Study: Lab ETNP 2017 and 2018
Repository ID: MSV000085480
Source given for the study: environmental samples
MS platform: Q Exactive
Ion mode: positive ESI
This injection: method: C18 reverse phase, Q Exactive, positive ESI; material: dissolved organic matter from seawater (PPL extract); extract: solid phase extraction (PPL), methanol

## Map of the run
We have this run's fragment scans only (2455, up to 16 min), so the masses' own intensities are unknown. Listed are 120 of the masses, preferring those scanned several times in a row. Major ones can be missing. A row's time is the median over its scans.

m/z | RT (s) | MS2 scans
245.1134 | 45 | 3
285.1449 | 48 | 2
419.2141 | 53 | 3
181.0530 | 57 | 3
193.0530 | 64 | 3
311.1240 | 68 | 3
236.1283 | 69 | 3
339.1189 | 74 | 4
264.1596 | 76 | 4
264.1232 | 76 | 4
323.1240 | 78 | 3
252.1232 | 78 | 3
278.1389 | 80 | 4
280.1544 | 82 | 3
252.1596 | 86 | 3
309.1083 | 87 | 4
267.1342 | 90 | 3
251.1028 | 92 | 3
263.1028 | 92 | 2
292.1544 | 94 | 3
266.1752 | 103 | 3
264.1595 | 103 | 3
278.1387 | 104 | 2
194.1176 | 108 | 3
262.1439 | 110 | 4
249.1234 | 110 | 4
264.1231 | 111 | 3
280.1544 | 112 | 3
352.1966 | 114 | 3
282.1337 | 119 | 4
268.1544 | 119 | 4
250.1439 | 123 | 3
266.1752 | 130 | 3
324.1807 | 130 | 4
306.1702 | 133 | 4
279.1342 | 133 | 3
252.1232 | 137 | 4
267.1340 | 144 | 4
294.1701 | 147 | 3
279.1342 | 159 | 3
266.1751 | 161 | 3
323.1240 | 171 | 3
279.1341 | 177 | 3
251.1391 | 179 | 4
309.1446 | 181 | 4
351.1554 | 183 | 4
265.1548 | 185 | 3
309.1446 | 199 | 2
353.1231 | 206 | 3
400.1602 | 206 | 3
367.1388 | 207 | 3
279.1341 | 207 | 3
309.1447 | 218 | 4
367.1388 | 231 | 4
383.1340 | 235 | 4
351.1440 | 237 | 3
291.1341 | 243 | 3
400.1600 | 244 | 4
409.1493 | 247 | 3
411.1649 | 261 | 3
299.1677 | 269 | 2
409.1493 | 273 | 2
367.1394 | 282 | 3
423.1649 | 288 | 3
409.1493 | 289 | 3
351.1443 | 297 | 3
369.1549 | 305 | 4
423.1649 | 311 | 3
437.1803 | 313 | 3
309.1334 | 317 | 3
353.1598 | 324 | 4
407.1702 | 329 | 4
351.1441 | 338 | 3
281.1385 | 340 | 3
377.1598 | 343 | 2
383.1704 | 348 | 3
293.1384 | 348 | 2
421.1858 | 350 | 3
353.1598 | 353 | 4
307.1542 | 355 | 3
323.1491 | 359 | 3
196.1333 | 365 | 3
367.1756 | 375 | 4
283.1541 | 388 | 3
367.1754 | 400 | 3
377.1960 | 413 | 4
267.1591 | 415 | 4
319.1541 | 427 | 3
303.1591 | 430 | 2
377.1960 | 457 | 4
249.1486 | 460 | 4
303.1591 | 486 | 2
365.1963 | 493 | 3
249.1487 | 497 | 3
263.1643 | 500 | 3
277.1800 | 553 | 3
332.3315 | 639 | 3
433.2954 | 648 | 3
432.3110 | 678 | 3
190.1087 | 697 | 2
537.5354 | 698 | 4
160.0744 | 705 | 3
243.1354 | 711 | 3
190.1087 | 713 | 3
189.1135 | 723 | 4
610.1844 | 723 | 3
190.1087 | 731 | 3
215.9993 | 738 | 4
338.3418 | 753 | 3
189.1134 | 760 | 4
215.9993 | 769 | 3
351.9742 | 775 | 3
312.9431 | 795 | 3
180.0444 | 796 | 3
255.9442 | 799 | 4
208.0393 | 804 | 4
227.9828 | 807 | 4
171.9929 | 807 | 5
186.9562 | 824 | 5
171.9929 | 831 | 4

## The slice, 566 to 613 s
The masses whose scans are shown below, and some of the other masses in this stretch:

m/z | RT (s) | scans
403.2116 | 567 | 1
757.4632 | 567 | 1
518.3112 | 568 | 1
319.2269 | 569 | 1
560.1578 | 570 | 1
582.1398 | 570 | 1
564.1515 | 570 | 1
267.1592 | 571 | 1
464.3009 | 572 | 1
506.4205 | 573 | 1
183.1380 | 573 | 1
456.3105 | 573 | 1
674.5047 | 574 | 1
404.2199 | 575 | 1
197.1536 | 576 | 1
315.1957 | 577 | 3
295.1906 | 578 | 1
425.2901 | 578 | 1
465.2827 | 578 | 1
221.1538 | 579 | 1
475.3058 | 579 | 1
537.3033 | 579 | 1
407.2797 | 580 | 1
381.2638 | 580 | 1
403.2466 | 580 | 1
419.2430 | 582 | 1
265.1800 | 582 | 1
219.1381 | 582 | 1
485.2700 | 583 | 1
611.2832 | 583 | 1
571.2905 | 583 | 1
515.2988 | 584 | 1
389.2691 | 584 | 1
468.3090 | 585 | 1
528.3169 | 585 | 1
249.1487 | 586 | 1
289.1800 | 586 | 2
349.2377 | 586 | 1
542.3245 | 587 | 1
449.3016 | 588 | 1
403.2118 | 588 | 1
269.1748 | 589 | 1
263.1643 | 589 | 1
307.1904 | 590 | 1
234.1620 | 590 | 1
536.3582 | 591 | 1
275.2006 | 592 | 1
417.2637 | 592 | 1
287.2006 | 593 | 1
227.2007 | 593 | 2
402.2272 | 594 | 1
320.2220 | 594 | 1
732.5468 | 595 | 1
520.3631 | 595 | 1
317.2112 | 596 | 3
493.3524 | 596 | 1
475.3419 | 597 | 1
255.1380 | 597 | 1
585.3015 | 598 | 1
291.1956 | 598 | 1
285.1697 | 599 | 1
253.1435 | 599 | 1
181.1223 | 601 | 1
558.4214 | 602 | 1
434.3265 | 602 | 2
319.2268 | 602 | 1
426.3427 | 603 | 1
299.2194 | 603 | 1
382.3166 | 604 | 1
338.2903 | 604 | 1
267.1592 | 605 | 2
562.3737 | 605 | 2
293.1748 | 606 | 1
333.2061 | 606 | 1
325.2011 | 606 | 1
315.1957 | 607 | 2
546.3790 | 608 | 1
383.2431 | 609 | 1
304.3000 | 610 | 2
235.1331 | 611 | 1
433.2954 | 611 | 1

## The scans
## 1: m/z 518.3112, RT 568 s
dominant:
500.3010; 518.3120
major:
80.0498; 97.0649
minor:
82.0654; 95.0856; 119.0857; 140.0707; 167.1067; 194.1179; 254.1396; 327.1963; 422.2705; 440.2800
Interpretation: The ion is C29H44NO7+.
Peaks:
80.0498 C5H6N+
82.0654 C5H8N+
95.0856 C7H11+
97.0649 C6H9O+
119.0857 C9H11+
140.0707 C7H10NO2+
167.1067 C10H15O2+
194.1179 C11H16NO2+
254.1396 C13H20NO4+
327.1963 C21H27O3+
422.2705 C27H36NO3+
440.2800 C27H38NO4+ loss of C2H6O3
500.3010 C29H42NO6+ loss of H2O
518.3120 precursor

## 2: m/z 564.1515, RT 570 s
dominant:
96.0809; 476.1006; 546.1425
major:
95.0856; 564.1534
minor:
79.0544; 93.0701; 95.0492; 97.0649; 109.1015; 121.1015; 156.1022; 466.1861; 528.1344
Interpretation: By mass alone: 156.1022 C8H14NO2+, 109.1015 C8H13+, 97.0649 C6H9O+, 96.0809 C6H10N+, 95.0856 C7H11+, 95.0492 C6H7O+, 93.0701 C7H9+, 79.0544 C6H7+.

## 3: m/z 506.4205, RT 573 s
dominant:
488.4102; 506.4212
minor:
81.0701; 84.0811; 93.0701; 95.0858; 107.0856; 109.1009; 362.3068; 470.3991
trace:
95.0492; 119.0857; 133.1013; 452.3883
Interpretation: The ion is C31H56NO4+.
Peaks:
81.0701 C6H9+
84.0811 C5H10N+
93.0701 C7H9+
95.0492 C6H7O+
95.0858 C7H11+
107.0856 C8H11+
109.1009 C8H13+
119.0857 C9H11+
452.3883 C31H50NO+ loss of 3 H2O
470.3991 C31H52NO2+ loss of 2 H2O
488.4102 C31H54NO3+ loss of H2O
506.4212 precursor

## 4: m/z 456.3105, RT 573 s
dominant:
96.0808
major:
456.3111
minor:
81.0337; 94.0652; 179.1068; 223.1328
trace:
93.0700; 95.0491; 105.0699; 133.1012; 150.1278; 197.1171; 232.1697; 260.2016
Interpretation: The ion is C28H42NO4+.
Peaks:
81.0337 C5H5O+
94.0652 C6H8N+
96.0808 C6H10N+
150.1278 C10H16N+
179.1068 C11H15O2+
223.1328 C13H19O3+
456.3111 precursor

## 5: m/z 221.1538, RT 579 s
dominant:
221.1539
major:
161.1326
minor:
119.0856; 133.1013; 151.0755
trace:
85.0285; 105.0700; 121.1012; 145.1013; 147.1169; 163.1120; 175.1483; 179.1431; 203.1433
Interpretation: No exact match. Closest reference: Walleminone, C=C1CC(O)C(O)C(C)C(=O)CC2C1CC2(C)C ([M+H-H2O]+ 235.1693), shifted by -14.0157 (-CH2). That gives C14H21O2+. The link is tentative.
Peaks:
105.0700 C8H9+
119.0856 C9H11+
147.1169 C11H15+ loss of C3H6O2
151.0755 C9H11O2+ loss of C5H10
161.1326 C12H17+ loss of C2H4O2
163.1120 C11H15O+ loss of C3H6O
175.1483 C13H19+ loss of CH2O2
203.1433 C14H19O+ loss of H2O
221.1539 precursor

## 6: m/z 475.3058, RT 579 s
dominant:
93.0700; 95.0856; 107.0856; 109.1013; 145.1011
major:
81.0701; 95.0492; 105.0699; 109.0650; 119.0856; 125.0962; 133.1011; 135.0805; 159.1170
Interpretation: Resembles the [M+H]+ spectrum of Alisol C monoacetate (CC(=O)OC(CC(C)C1=C2CC(O)C3C4(C)CCC(=O)C(C)(C)C4CCC3(C)C2(C)CC1=O)C1OC1(C)C, m/z 529.3524); the precursor differs by -C4H6. Ion C28H43O6+, neutral C28H42O6. The link is tentative.
Peaks:
81.0701 C6H9+
93.0700 C7H9+
95.0492 C6H7O+
95.0856 C7H11+
105.0699 C8H9+
107.0856 C8H11+
109.0650 C7H9O+
109.1013 C8H13+
119.0856 C9H11+

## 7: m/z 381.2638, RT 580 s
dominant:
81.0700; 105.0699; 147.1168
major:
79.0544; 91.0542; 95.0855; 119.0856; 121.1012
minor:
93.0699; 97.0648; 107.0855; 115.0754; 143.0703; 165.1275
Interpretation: Ion C22H37O5+, likely [M+H]+ of C22H36O5; structure open.
Peaks:
79.0544 C6H7+
81.0700 C6H9+
91.0542 C7H7+
93.0699 C7H9+
95.0855 C7H11+
97.0648 C6H9O+
105.0699 C8H9+
107.0855 C8H11+
115.0754 C6H11O2+
119.0856 C9H11+
143.0703 C7H11O3+
147.1168 C11H15+
165.1275 C11H17O+

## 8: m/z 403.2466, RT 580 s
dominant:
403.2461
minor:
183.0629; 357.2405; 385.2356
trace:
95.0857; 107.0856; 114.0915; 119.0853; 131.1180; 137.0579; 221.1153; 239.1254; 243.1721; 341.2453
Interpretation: Appears at about the same time as scan 7, and the two masses fit one molecule, C22H36O5, as [M+H]+ there and [M+Na]+ here. So this ion is probably C22H36NaO5+.
Peaks:
95.0857 C7H11+
107.0856 C8H11+
119.0853 C9H11+
137.0579 C6H10NaO2+
183.0629 C7H12NaO4+
221.1153 C11H18NaO3+
239.1254 C11H20NaO4+
243.1721 C15H24NaO+
341.2453 C21H34NaO2+ loss of CH2O3
357.2405 C21H34NaO3+ loss of CH2O2
385.2356 C22H34NaO4+ loss of H2O
403.2461 precursor

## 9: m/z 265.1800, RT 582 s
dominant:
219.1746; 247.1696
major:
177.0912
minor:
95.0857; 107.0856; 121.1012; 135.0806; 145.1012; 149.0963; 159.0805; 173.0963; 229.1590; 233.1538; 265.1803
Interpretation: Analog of 3,4-Dimethyl-5-pentyl-2-furanpropanoic acid (CCCCCc1oc(CCC(=O)O)c(C)c1C); mass difference +26.0157, +C2H2. Formula C16H24O3, [M+H]+. The scaffold is a hypothesis.
Peaks:
95.0857 C7H11+
107.0856 C8H11+
149.0963 C10H13O+
177.0912 C11H13O2+ loss of C5H12O
219.1746 C15H23O+ loss of CH2O2
229.1590 C16H21O+ loss of 2 H2O
247.1696 C16H23O2+ loss of H2O
265.1803 precursor

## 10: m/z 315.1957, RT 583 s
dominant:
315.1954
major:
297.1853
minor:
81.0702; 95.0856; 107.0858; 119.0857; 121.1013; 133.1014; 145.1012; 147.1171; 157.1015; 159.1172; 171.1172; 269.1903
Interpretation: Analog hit: 7-hydroxy-10-(hydroxymethyl)-4,8,11,15-tetramethylbicyclo[11.2.0]pentadeca-4,8,14-trien-6-one | CC1=CC(=O)C(O)C(C)=CC(CO)C(C)CC2C=C(C)C2CC1 | [M+H-H2O]+ | delta +13.9793 | +O -H2. That gives C20H27O3+. Probably CH2 oxidized to a carbonyl; the site is not known. The scaffold is a hypothesis.
Peaks:
81.0702 C6H9+
95.0856 C7H11+
107.0858 C8H11+
119.0857 C9H11+
147.1171 C11H15+
157.1015 C12H13+
171.1172 C13H15+
269.1903 C19H25O+ loss of CH2O2
297.1853 C20H25O2+ loss of H2O
315.1954 precursor

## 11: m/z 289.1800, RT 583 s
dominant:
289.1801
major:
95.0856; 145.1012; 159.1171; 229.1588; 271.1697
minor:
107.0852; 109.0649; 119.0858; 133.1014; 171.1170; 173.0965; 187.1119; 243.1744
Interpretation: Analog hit: Iloprost | CC#CCC(C)C(O)C=CC1C(O)CC2CC(=CCCCC(=O)O)CC21 | [M+H-H2O]+ | delta -54.0470 | -C4H6. That gives C18H25O3+. The link is tentative.
Peaks:
95.0856 C7H11+
107.0852 C8H11+
109.0649 C7H9O+
119.0858 C9H11+
171.1170 C13H15+
173.0965 C12H13O+
187.1119 C13H15O+
271.1697 C18H23O2+ loss of H2O
289.1801 precursor

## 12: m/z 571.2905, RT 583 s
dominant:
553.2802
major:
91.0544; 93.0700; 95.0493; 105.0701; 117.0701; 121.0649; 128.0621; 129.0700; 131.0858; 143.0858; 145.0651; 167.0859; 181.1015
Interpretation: The ion is C32H43O9+.
Peaks:
91.0544 C7H7+
93.0700 C7H9+
95.0493 C6H7O+
105.0701 C8H9+
117.0701 C9H9+
121.0649 C8H9O+
128.0621 C10H8+•
129.0700 C10H9+
131.0858 C10H11+
143.0858 C11H11+
145.0651 C10H9O+
167.0859 C13H11+
181.1015 C14H13+
553.2802 C32H41O8+ loss of H2O

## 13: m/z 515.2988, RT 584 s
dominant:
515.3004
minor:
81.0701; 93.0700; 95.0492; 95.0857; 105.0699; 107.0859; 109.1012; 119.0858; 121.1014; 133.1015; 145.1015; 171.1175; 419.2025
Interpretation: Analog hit: carbenoxolone | CC1(C(=O)O)CCC2(C)CCC3(C)C(=CC(=O)C4C5(C)CCC(OC(=O)CCC(=O)O)C(C)(C)C5CCC43C)C2C1 | [M+H]+ | delta -56.0626 | -C4H8. That gives C30H42O7 ([M+H]+). The scaffold is a hypothesis.
Peaks:
81.0701 C6H9+
93.0700 C7H9+
95.0492 C6H7O+
95.0857 C7H11+
105.0699 C8H9+
107.0859 C8H11+
109.1012 C8H13+
119.0858 C9H11+
171.1175 C13H15+
515.3004 precursor

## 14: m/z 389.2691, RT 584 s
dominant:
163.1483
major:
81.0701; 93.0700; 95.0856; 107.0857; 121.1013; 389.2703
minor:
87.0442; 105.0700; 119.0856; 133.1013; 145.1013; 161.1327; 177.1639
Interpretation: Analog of Bufalin (CC12CCC(O)CC1CCC1C2CCC2(C)C(c3ccc(=O)oc3)CCC12O); mass difference +2.0157, +H2. Ion C24H37O4+, neutral C24H36O4. Most simply two more hydrogens (a reduced form), position undetermined. The formula is firmer than the structure.
Peaks:
81.0701 C6H9+
93.0700 C7H9+
95.0856 C7H11+
105.0700 C8H9+
107.0857 C8H11+
119.0856 C9H11+
161.1327 C12H17+
163.1483 C12H19+
177.1639 C13H21+
389.2703 precursor

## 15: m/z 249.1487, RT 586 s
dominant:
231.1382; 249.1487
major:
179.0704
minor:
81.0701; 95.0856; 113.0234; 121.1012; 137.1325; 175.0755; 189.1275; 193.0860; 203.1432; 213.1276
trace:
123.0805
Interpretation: Ion C15H21O3+, likely [M+H]+ of C15H20O3; structure open.
Peaks:
81.0701 C6H9+
95.0856 C7H11+
113.0234 C5H5O3+
123.0805 C8H11O+
137.1325 C10H17+
175.0755 C11H11O2+ loss of C4H10O
179.0704 C10H11O3+ loss of C5H10
189.1275 C13H17O+ loss of C2H4O2
193.0860 C11H13O3+ loss of C4H8
203.1432 C14H19O+ loss of CH2O2
213.1276 C15H17O+ loss of 2 H2O
231.1382 C15H19O2+ loss of H2O
249.1487 precursor

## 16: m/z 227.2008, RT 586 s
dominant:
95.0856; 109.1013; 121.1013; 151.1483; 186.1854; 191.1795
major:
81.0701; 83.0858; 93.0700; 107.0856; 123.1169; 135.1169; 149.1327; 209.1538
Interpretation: Ion C14H27O2+, likely [M+H]+ of C14H26O2; structure open.
Peaks:
81.0701 C6H9+
83.0858 C6H11+
93.0700 C7H9+
95.0856 C7H11+
107.0856 C8H11+
109.1013 C8H13+
123.1169 C9H15+
149.1327 C11H17+
151.1483 C11H19+ loss of C3H8O2
191.1795 C14H23+ loss of 2 H2O

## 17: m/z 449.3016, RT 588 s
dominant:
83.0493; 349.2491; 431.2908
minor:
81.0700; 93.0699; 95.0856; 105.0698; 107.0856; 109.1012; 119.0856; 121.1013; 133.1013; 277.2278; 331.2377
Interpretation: Tentative composition C25H41N2O5+.
Peaks:
81.0700 C6H9+
83.0493 C5H7O+
93.0699 C7H9+
95.0856 C7H11+
105.0698 C8H9+
107.0856 C8H11+
109.1012 C8H13+
119.0856 C9H11+
277.2278 C17H29N2O+
331.2377 C20H31N2O2+
349.2491 C20H33N2O3+
431.2908 C25H39N2O4+ loss of H2O

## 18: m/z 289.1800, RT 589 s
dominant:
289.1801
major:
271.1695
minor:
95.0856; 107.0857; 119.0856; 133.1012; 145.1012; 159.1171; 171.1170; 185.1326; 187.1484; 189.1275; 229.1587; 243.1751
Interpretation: Level 3: related to the [M+H-H2O]+ ion of 7-hydroxy-1,4a-dimethyl-9-oxo-7-propan-2-yl-2,3,4,4b,5,6,10,10a-octahydrophenanthrene-1-carboxylic acid, CC(C)C1(O)C=C2C(=O)CC3C(C)(C(=O)O)CCCC3(C)C2CC1, with -C2H4 (-28.0313 Da). That gives C18H25O3+. The formula is firmer than the structure.
Peaks:
95.0856 C7H11+
107.0857 C8H11+
119.0856 C9H11+
171.1170 C13H15+
185.1326 C14H17+
187.1484 C14H19+
189.1275 C13H17O+
243.1751 C17H23O+ loss of CH2O2
271.1695 C18H23O2+ loss of H2O
289.1801 precursor

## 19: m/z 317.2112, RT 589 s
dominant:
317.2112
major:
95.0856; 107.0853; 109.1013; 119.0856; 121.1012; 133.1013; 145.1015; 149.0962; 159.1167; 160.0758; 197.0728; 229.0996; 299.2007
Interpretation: The ion is C20H29O3+.
Peaks:
95.0856 C7H11+
107.0853 C8H11+
109.1013 C8H13+
119.0856 C9H11+
149.0962 C10H13O+
299.2007 C20H27O2+ loss of H2O
317.2112 precursor

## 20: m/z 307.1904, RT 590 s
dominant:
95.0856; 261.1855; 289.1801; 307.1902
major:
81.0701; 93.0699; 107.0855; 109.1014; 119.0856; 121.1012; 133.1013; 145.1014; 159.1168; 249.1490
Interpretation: The ion is C18H27O4+.
Peaks:
81.0701 C6H9+
93.0699 C7H9+
95.0856 C7H11+
107.0855 C8H11+
109.1014 C8H13+
119.0856 C9H11+
249.1490 C15H21O3+ loss of C3H6O
261.1855 C17H25O2+ loss of CH2O2
289.1801 C18H25O3+ loss of H2O
307.1902 precursor

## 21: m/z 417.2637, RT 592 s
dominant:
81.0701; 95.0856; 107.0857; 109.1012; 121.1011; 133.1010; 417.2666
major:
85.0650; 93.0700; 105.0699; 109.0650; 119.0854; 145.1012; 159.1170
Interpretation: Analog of Bufalin (CC12CCC(O)CC1CCC1C2CCC2(C)C(c3ccc(=O)oc3)CCC12O); mass difference +30.0106, +CH2O. So [M+H]+ of C25H36O5. The formula is firmer than the structure.
Peaks:
81.0701 C6H9+
85.0650 C5H9O+
93.0700 C7H9+
95.0856 C7H11+
105.0699 C8H9+
107.0857 C8H11+
109.0650 C7H9O+
109.1012 C8H13+
119.0854 C9H11+
417.2666 precursor

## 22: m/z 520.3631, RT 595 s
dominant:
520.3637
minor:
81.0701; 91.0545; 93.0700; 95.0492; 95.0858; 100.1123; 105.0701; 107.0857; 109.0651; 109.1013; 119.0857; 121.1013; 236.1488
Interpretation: [M+H]+ of LDGTS 20:5, C30H49NO6 (rule-based lipid annotation).
Peaks:
81.0701 C6H9+
91.0545 C7H7+
93.0700 C7H9+
95.0492 C6H7O+
95.0858 C7H11+
100.1123 C6H14N+
105.0701 C8H9+
107.0857 C8H11+
109.0651 C7H9O+
109.1013 C8H13+
119.0857 C9H11+
236.1488 C10H22NO5+
520.3637 precursor

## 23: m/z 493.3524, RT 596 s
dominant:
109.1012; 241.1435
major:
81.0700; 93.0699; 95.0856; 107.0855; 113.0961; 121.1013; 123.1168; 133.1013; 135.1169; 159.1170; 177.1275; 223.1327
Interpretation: The ion is C29H49O6+.
Peaks:
81.0700 C6H9+
93.0699 C7H9+
95.0856 C7H11+
107.0855 C8H11+
109.1012 C8H13+
113.0961 C7H13O+
123.1168 C9H15+
135.1169 C10H15+
177.1275 C12H17O+
223.1327 C13H19O3+
241.1435 C13H21O4+

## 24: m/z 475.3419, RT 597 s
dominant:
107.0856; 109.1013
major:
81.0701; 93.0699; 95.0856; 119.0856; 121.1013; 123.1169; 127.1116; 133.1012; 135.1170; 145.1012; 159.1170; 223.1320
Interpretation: The ion is C29H47O5+.
Peaks:
81.0701 C6H9+
93.0699 C7H9+
95.0856 C7H11+
107.0856 C8H11+
109.1013 C8H13+
119.0856 C9H11+
123.1169 C9H15+
127.1116 C8H15O+
135.1170 C10H15+

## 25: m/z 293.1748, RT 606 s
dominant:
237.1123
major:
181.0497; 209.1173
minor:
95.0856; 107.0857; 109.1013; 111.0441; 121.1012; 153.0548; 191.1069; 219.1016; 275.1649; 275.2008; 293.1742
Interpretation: The ion is C17H25O4+.
Peaks:
95.0856 C7H11+
107.0857 C8H11+
109.1013 C8H13+
111.0441 C6H7O2+
153.0548 C8H9O3+
181.0497 C9H9O4+
191.1069 C12H15O2+
209.1173 C12H17O3+ loss of C5H8O
219.1016 C13H15O3+ loss of C4H10O
237.1123 C13H17O4+ loss of C4H8
275.1649 C17H23O3+ loss of H2O
293.1742 precursor

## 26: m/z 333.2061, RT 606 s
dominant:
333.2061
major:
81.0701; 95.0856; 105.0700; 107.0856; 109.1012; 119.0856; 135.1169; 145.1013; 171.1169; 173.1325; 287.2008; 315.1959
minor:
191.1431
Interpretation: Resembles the [M+H]+ spectrum of Burrodin (C=C1C(=O)OC2CC(C)C3C(O)CC(=O)C3(C)CC12, m/z 265.1434); the precursor differs by +C5H8. Formula C20H28O4, [M+H]+. The formula is firmer than the structure.
Peaks:
81.0701 C6H9+
95.0856 C7H11+
105.0700 C8H9+
107.0856 C8H11+
109.1012 C8H13+
119.0856 C9H11+
135.1169 C10H15+
173.1325 C13H17+
191.1431 C13H19O+
287.2008 C19H27O2+ loss of CH2O2
315.1959 C20H27O3+ loss of H2O
333.2061 precursor

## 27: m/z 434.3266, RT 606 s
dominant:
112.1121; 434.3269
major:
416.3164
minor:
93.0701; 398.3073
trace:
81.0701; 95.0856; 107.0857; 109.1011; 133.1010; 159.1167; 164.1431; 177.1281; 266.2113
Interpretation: The ion is C26H44NO4+. Likely class: Steroids and steroid derivatives.
Peaks:
93.0701 C7H9+
112.1121 C7H14N+
416.3164 C26H42NO3+ loss of H2O
434.3269 precursor

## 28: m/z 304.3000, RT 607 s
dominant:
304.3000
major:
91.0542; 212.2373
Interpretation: [M]+ of C21H38N: Benzododecinium, CCCCCCCCCCCC[N+](C)(C)Cc1ccccc1, or an isomer much like it.
Peaks:
91.0542 C7H7+
212.2373 C14H30N+ loss of C7H8
304.3000 precursor

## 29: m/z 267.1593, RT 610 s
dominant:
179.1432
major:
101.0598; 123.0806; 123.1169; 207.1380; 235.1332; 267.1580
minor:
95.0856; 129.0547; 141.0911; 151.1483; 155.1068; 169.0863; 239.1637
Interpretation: The ion is C15H23O4+.
Peaks:
95.0856 C7H11+
101.0598 C5H9O2+
123.0806 C8H11O+
123.1169 C9H15+
129.0547 C6H9O3+
141.0911 C8H13O2+
151.1483 C11H19+
155.1068 C9H15O2+
169.0863 C9H13O3+ loss of C6H10O
179.1432 C12H19O+ loss of C3H4O3
207.1380 C13H19O2+ loss of C2H4O2
235.1332 C14H19O3+ loss of CH4O
239.1637 C14H23O3+ loss of CO
267.1580 precursor

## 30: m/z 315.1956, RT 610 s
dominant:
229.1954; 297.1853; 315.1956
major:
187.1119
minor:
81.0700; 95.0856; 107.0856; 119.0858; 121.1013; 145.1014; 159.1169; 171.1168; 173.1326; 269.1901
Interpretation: The ion is C20H27O3+.
Peaks:
81.0700 C6H9+
95.0856 C7H11+
107.0856 C8H11+
119.0858 C9H11+
171.1168 C13H15+
173.1326 C13H17+
187.1119 C13H15O+
229.1954 C17H25+ loss of C3H2O3
269.1901 C19H25O+ loss of CH2O2
297.1853 C20H25O2+ loss of H2O
315.1956 precursor

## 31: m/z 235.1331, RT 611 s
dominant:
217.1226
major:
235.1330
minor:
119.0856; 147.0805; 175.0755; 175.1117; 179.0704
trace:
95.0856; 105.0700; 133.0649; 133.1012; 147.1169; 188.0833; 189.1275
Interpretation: The ion is C14H19O3+.
Peaks:
105.0700 C8H9+
119.0856 C9H11+
133.0649 C9H9O+
147.0805 C10H11O+ loss of C4H8O2
175.0755 C11H11O2+ loss of C3H8O
175.1117 C12H15O+ loss of C2H4O2
179.0704 C10H11O3+ loss of C4H8
189.1275 C13H17O+ loss of CH2O2
217.1226 C14H17O2+ loss of H2O
235.1330 precursor

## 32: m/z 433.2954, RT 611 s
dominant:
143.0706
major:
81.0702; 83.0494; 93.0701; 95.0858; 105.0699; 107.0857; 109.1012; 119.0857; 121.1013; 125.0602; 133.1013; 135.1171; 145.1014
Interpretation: The ion is C26H41O5+.
Peaks:
81.0702 C6H9+
83.0494 C5H7O+
93.0701 C7H9+
95.0858 C7H11+
105.0699 C8H9+
107.0857 C8H11+
109.1012 C8H13+
119.0857 C9H11+
125.0602 C7H9O2+
135.1171 C10H15+
143.0706 C7H11O3+

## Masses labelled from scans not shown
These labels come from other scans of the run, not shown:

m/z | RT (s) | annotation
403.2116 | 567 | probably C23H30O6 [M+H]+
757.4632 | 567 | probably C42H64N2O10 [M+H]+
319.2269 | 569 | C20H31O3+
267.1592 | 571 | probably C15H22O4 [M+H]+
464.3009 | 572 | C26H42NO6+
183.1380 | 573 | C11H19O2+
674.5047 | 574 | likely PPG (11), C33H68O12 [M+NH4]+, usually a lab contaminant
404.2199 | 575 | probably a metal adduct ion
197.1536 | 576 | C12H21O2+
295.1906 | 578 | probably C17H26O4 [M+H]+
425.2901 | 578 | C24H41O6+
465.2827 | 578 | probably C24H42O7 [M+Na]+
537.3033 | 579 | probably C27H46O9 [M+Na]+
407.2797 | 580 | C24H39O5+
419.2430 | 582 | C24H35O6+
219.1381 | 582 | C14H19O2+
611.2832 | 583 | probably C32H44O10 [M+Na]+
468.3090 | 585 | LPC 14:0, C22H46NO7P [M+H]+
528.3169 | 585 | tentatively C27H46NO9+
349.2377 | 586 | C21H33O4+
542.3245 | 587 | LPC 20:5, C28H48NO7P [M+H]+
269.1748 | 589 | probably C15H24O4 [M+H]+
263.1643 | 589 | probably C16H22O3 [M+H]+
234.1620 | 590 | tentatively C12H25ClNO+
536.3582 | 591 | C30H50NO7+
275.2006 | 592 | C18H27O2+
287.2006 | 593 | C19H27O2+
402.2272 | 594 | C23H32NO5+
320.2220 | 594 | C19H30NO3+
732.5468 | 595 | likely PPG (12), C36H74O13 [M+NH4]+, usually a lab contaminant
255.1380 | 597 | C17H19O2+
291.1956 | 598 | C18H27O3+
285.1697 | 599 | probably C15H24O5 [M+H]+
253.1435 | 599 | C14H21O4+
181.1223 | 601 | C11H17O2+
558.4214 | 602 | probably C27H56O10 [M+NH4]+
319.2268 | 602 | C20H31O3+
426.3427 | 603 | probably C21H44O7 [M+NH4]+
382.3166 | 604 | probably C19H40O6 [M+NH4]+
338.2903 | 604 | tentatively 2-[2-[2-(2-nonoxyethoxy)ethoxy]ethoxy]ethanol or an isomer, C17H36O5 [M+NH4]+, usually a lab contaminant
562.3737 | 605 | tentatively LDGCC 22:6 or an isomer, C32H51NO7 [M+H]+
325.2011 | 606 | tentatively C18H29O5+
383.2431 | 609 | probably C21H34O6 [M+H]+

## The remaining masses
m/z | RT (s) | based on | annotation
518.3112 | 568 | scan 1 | C29H44NO7+
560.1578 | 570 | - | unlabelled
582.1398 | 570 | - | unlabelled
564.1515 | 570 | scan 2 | unlabelled
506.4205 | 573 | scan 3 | C31H56NO4+
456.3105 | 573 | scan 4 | C28H42NO4+
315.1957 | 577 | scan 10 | C20H27O3+
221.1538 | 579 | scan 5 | C14H21O2+
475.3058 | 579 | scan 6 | probably C28H42O6 [M+H]+
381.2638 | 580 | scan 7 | probably C22H36O5 [M+H]+
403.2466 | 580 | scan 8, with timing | probably [M+Na]+ of the molecule that gives 381.2638 (C22H36O5)
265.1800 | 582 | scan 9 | probably C16H24O3 [M+H]+
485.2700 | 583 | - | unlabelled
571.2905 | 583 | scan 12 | C32H43O9+
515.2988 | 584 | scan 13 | probably C30H42O7 [M+H]+
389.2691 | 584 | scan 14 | C24H37O4+
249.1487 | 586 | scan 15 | probably C15H20O3 [M+H]+
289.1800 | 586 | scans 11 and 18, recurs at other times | C18H25O3+ (perhaps background, or a peak's tail)
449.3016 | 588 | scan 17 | tentatively C25H41N2O5+
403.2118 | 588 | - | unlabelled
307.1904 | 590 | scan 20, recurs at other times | C18H27O4+ (perhaps background, or a peak's tail)
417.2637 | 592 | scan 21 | probably C25H36O5 [M+H]+
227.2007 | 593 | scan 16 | probably C14H26O2 [M+H]+
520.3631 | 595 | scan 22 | LDGTS 20:5, C30H49NO6 [M+H]+
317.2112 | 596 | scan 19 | C20H29O3+
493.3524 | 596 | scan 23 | C29H49O6+
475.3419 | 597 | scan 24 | C29H47O5+
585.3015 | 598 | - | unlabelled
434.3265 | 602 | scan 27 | C26H44NO4+
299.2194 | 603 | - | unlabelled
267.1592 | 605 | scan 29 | C15H23O4+
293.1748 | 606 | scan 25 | C17H25O4+
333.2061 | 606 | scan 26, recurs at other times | probably C20H28O4 [M+H]+ (perhaps background, or a peak's tail)
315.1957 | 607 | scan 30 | C20H27O3+
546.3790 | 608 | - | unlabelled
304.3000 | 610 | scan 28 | Benzododecinium or an isomer, C21H38N [M]+, usually a lab contaminant
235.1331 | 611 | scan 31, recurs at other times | C14H19O3+ (perhaps background, or a peak's tail)
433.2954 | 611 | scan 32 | C26H41O5+

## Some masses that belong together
- At 580 s, 2 masses probably come from one molecule, C22H36O5: 381.2638 [M+H]+ and 403.2466 [M+Na]+.